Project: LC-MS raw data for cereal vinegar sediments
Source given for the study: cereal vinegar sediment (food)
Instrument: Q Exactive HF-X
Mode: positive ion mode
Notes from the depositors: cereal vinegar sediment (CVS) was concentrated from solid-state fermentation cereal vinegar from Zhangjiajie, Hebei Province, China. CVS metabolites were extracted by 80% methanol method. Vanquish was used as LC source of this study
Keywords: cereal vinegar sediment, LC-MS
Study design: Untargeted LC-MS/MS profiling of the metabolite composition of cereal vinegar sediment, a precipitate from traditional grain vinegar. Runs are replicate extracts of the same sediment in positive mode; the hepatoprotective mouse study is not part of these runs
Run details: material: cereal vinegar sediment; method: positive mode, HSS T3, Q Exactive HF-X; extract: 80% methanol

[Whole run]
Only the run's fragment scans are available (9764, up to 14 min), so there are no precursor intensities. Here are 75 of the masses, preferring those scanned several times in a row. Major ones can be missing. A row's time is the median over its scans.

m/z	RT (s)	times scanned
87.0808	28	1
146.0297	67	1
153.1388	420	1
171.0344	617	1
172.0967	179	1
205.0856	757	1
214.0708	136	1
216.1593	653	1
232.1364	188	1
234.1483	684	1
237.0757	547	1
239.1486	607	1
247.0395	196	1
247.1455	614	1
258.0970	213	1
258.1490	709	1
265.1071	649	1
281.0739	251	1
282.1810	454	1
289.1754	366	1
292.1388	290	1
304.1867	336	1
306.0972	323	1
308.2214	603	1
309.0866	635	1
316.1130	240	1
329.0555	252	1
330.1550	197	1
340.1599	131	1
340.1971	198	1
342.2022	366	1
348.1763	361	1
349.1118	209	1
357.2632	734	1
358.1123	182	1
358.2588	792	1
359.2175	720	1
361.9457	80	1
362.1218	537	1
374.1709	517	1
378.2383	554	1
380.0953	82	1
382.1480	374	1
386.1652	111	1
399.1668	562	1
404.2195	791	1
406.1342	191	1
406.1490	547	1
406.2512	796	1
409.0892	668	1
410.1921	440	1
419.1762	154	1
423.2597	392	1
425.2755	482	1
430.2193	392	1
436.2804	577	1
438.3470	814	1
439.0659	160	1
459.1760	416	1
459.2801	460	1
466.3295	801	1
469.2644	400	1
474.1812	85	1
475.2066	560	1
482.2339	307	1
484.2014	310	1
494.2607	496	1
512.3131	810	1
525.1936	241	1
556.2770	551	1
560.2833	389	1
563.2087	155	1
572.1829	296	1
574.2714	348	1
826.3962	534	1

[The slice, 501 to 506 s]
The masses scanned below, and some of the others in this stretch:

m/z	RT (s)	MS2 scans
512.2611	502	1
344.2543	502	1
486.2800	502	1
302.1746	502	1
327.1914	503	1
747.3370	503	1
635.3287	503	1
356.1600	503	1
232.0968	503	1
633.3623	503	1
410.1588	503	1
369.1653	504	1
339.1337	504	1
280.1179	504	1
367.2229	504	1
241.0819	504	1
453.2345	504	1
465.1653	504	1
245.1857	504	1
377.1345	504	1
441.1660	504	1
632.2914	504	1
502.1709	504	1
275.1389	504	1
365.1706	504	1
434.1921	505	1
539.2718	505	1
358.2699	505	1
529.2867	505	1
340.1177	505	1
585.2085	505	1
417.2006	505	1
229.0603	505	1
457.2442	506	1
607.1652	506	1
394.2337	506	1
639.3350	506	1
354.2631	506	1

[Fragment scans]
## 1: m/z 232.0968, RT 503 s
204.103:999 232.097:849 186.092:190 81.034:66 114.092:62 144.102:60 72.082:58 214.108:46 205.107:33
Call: The ion is C13H14NO3+.
Fragment ions: 81.034 C5H5O+; 186.092 C12H12NO+ (CH2O2 lost); 204.103 C12H14NO2+ (CO lost); 232.097 C13H14NO3+ precursor

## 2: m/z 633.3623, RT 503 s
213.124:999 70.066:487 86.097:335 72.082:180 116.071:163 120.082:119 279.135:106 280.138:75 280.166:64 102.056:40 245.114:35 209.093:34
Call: Small ions: 120.082 C8H10N+, 116.071 C5H10NO2+, 86.097 C5H12N+, 72.082 C4H10N+, 70.066 C4H8N+. Commonly read as 86.097 (leucine or isoleucine immonium), 70.066 (proline immonium), though other structures fit.

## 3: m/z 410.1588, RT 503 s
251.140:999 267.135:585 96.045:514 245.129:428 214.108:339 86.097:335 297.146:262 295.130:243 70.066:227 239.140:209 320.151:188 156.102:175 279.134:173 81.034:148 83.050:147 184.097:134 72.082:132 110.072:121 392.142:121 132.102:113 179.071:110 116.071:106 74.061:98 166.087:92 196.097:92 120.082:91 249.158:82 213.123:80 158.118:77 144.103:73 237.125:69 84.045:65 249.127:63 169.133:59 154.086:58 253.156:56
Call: Ranked ion formulas (unconfirmed): C15H28N3O8S+, score 0.12. Small ions: 158.118 C8H16NO2+, 156.102 C8H14NO2+, 144.103 C7H14NO2+, 132.102 C6H14NO2+, 120.082 C8H10N+, 116.071 C5H10NO2+, 110.072 C5H8N3+, 96.045 C5H6NO+, 86.097 C5H12N+, 84.045 C4H6NO+, 83.050 C5H7O+, 81.034 C5H5O+, 74.061 C3H8NO+, 70.066 C4H8N+. Commonly read as 86.097 (leucine or isoleucine immonium), 70.066 (proline immonium), though other structures fit.

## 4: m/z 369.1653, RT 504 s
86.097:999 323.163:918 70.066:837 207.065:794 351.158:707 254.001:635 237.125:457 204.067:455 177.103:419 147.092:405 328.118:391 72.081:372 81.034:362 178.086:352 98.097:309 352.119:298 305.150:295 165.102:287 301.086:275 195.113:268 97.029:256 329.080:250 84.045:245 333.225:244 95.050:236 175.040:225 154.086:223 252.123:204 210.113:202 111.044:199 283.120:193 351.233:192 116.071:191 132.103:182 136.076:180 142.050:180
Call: C17H25N2O7+; most likely C17H24N2O7 as [M+H]+. No structure assigned.
Fragment ions: 70.066 C4H8N+; 72.081 C4H10N+; 81.034 C5H5O+; 84.045 C4H6NO+; 86.097 C5H12N+; 95.050 C6H7O+; 97.029 C5H5O2+; 98.097 C6H12N+; 111.044 C6H7O2+; 116.071 C5H10NO2+; 132.103 C6H14NO2+; 136.076 C8H10NO+; 142.050 C6H8NO3+; 147.092 C9H11N2+; 154.086 C8H12NO2+; 165.102 C9H13N2O+; 175.040 C10H7O3+; 177.103 C10H13N2O+; 178.086 C10H12NO2+; 195.113 C10H15N2O2+; 204.067 C11H10NO3+; 207.065 C11H11O4+; 210.113 C11H16NO3+; 237.125 C12H17N2O3+; 305.150 C16H21N2O4+ (CH2O2 + H2O lost); 351.158 C17H23N2O6+ (H2O lost)

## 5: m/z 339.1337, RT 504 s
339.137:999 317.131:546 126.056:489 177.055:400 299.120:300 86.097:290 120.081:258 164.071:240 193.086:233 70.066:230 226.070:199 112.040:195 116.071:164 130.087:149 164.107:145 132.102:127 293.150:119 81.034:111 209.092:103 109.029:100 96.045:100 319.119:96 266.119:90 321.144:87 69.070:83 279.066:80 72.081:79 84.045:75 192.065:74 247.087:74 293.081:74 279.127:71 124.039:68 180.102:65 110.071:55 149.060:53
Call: Small ions: 132.102 C6H14NO2+, 130.087 C6H12NO2+, 126.056 C6H8NO2+, 124.039 C6H6NO2+, 120.081 C8H10N+, 116.071 C5H10NO2+, 112.040 C5H6NO2+, 110.071 C5H8N3+, 109.029 C6H5O2+, 96.045 C5H6NO+, 86.097 C5H12N+, 84.045 C4H6NO+, 81.034 C5H5O+, 72.081 C4H10N+, 69.070 C5H9+. Commonly read as 120.081 (phenylalanine immonium), 86.097 (leucine or isoleucine immonium), though other structures fit.

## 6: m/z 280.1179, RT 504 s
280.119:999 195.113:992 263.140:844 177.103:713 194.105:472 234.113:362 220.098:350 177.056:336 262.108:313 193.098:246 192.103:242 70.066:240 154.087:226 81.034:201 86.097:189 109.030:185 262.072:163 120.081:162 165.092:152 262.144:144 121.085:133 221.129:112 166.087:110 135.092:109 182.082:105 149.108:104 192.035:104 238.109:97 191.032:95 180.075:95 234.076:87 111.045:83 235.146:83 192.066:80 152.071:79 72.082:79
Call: Best ion formula, uncertain: C14H18NO5+.

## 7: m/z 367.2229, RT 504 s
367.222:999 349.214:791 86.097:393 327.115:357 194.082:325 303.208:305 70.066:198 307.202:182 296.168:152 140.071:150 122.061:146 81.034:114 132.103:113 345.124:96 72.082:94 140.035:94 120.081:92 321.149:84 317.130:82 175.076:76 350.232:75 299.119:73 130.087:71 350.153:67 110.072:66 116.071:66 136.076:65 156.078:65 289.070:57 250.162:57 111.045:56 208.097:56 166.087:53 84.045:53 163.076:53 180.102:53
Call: Neutral losses: H2O to 349.214, CH2O2 + H2O to 303.208. Small ions: 156.078 C6H10N3O2+, 140.071 C7H10NO2+, 140.035 C6H6NO3+, 136.076 C8H10NO+, 132.103 C6H14NO2+, 130.087 C6H12NO2+, 122.061 C7H8NO+, 120.081 C8H10N+, 116.071 C5H10NO2+, 111.045 C6H7O2+, 110.072 C5H8N3+, 86.097 C5H12N+, 84.045 C4H6NO+, 81.034 C5H5O+, 72.082 C4H10N+. Commonly read as 86.097 (leucine or isoleucine immonium), though other structures fit.

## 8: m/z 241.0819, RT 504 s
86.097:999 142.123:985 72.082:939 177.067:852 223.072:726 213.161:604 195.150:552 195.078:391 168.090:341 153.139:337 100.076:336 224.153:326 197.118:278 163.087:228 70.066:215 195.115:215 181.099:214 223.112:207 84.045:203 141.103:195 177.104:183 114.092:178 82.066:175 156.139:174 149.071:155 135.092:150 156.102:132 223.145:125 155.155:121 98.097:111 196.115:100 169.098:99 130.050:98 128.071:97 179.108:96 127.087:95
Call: Neutral losses: H2O to 223.072, CH2O2 to 195.078, CH2O2 + H2O to 177.067. Small ions: 169.098 C8H13N2O2+, 141.103 C7H13N2O+, 135.092 C8H11N2+, 130.050 C5H8NO3+, 128.071 C6H10NO2+, 127.087 C6H11N2O+, 114.092 C6H12NO+, 100.076 C5H10NO+, 98.097 C6H12N+, 86.097 C5H12N+, 84.045 C4H6NO+, 82.066 C5H8N+, 72.082 C4H10N+, 70.066 C4H8N+. Commonly read as 86.097 (leucine or isoleucine immonium), 84.045 (glutamate or glutamine fragment), 70.066 (proline immonium), though other structures fit.

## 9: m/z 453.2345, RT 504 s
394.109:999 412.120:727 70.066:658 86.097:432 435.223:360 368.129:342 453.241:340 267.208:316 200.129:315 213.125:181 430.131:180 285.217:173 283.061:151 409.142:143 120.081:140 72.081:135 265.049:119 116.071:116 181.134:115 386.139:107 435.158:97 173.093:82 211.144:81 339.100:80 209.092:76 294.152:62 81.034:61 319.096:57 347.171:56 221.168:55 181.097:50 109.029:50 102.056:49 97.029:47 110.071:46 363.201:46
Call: Small ions: 173.093 C7H13N2O3+, 120.081 C8H10N+, 116.071 C5H10NO2+, 109.029 C6H5O2+, 86.097 C5H12N+, 81.034 C5H5O+, 72.081 C4H10N+, 70.066 C4H8N+. Commonly read as 86.097 (leucine or isoleucine immonium), 70.066 (proline immonium), though other structures fit.

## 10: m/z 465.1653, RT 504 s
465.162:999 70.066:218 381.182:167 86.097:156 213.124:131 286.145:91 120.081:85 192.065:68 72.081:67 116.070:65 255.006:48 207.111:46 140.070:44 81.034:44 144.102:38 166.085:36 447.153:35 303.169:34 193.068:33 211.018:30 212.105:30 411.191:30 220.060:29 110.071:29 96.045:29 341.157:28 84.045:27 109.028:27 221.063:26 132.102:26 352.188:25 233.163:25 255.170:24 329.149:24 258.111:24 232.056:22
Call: Small ions: 120.081 C8H10N+, 110.071 C5H8N3+, 96.045 C5H6NO+, 86.097 C5H12N+, 84.045 C4H6NO+, 81.034 C5H5O+, 72.081 C4H10N+, 70.066 C4H8N+. Commonly read as 120.081 (phenylalanine immonium), 86.097 (leucine or isoleucine immonium), 70.066 (proline immonium), though other structures fit.

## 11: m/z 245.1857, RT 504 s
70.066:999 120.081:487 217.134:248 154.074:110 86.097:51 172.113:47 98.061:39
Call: C12H25N2O3+; most likely C12H24N2O3 as [M+H]+. No structure assigned. Likely class: Carboxylic acids and derivatives.
Fragment ions: 70.066 C4H8N+; 86.097 C5H12N+; 120.081 C8H10N+
Candidates for C12H24N2O3 [M+H]+, with the chance of each: Isoleucylisoleucine, CCC(C)C(N)C(=O)NC(C(=O)O)C(C)CC: 0.08; H-Leu-Ile-OH, CCC(C)C(NC(=O)C(N)CC(C)C)C(=O)O: 0.06; Leucylleucine, CC(C)CC(N)C(=O)NC(CC(C)C)C(=O)O: 0.05; H-Ile-Leu-OH, CCC(C)C(N)C(=O)NC(CC(C)C)C(=O)O: 0.04; other: 0.77

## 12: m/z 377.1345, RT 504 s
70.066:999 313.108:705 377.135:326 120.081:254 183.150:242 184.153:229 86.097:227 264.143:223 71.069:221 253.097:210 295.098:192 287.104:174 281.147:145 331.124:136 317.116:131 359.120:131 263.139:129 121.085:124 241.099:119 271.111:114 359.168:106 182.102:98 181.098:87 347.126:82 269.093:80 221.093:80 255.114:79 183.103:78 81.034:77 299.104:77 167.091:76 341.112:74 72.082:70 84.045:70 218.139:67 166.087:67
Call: Neutral losses: C2H4O2 to 317.116. Small ions: 120.081 C8H10N+, 86.097 C5H12N+, 84.045 C4H6NO+, 81.034 C5H5O+, 72.082 C4H10N+, 70.066 C4H8N+. Commonly read as 120.081 (phenylalanine immonium), 86.097 (leucine or isoleucine immonium), 70.066 (proline immonium), though other structures fit.

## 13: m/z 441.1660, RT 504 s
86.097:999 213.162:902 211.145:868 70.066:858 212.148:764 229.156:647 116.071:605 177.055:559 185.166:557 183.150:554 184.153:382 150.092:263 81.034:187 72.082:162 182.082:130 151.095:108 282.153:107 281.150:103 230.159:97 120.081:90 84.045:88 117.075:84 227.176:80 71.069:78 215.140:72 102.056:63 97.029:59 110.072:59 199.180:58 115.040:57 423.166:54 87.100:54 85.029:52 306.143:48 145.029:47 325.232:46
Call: Ranked ion formulas (unconfirmed): C18H30N2NaO7S+, score 0.19. Small ions: 150.092 C9H12NO+, 116.071 C5H10NO2+, 115.040 C5H7O3+, 110.072 C5H8N3+, 102.056 C4H8NO2+, 97.029 C5H5O2+, 86.097 C5H12N+, 85.029 C4H5O2+, 84.045 C4H6NO+, 81.034 C5H5O+, 72.082 C4H10N+, 70.066 C4H8N+. Commonly read as 86.097 (leucine or isoleucine immonium), 70.066 (proline immonium), though other structures fit.

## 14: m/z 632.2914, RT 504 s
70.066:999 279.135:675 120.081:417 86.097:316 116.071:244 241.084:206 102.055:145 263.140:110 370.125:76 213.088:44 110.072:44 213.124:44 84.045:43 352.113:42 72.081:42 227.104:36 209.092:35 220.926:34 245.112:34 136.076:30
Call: Small ions: 120.081 C8H10N+, 116.071 C5H10NO2+, 102.055 C4H8NO2+, 86.097 C5H12N+, 70.066 C4H8N+. Commonly read as 120.081 (phenylalanine immonium), 86.097 (leucine or isoleucine immonium), 70.066 (proline immonium), though other structures fit.

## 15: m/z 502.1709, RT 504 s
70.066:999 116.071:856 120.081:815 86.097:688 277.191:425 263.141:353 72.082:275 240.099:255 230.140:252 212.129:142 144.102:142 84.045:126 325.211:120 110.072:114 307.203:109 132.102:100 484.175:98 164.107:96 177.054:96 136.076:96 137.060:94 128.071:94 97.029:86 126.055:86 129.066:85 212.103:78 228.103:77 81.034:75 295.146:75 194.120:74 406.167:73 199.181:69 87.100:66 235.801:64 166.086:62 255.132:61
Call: Small ions: 136.076 C8H10NO+, 132.102 C6H14NO2+, 129.066 C5H9N2O2+, 120.081 C8H10N+, 116.071 C5H10NO2+, 110.072 C5H8N3+, 97.029 C5H5O2+, 86.097 C5H12N+, 84.045 C4H6NO+, 81.034 C5H5O+, 72.082 C4H10N+, 70.066 C4H8N+. Commonly read as 120.081 (phenylalanine immonium), 86.097 (leucine or isoleucine immonium), 70.066 (proline immonium), though other structures fit.

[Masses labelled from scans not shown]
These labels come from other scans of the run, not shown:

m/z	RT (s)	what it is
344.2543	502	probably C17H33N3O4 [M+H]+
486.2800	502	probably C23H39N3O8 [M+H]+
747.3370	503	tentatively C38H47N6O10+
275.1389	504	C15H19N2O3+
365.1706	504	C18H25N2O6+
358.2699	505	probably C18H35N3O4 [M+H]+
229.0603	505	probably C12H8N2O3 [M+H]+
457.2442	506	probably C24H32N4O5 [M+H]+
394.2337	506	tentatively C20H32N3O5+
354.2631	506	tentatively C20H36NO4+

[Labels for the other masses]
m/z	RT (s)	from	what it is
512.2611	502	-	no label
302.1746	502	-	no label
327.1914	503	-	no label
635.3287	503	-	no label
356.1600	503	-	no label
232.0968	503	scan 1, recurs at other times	C13H14NO3+ (perhaps background, or a peak's tail)
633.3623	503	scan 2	no label
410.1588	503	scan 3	no label
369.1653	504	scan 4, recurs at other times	probably C17H24N2O7 [M+H]+ (perhaps background, or a peak's tail)
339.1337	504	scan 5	no label
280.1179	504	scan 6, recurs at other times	tentatively C14H18NO5+ (perhaps background, or a peak's tail)
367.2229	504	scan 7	no label
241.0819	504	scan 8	no label
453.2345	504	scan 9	no label
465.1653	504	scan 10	no label
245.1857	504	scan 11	probably C12H24N2O3 [M+H]+
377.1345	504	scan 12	no label
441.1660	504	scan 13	no label
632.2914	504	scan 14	no label
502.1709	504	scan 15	no label
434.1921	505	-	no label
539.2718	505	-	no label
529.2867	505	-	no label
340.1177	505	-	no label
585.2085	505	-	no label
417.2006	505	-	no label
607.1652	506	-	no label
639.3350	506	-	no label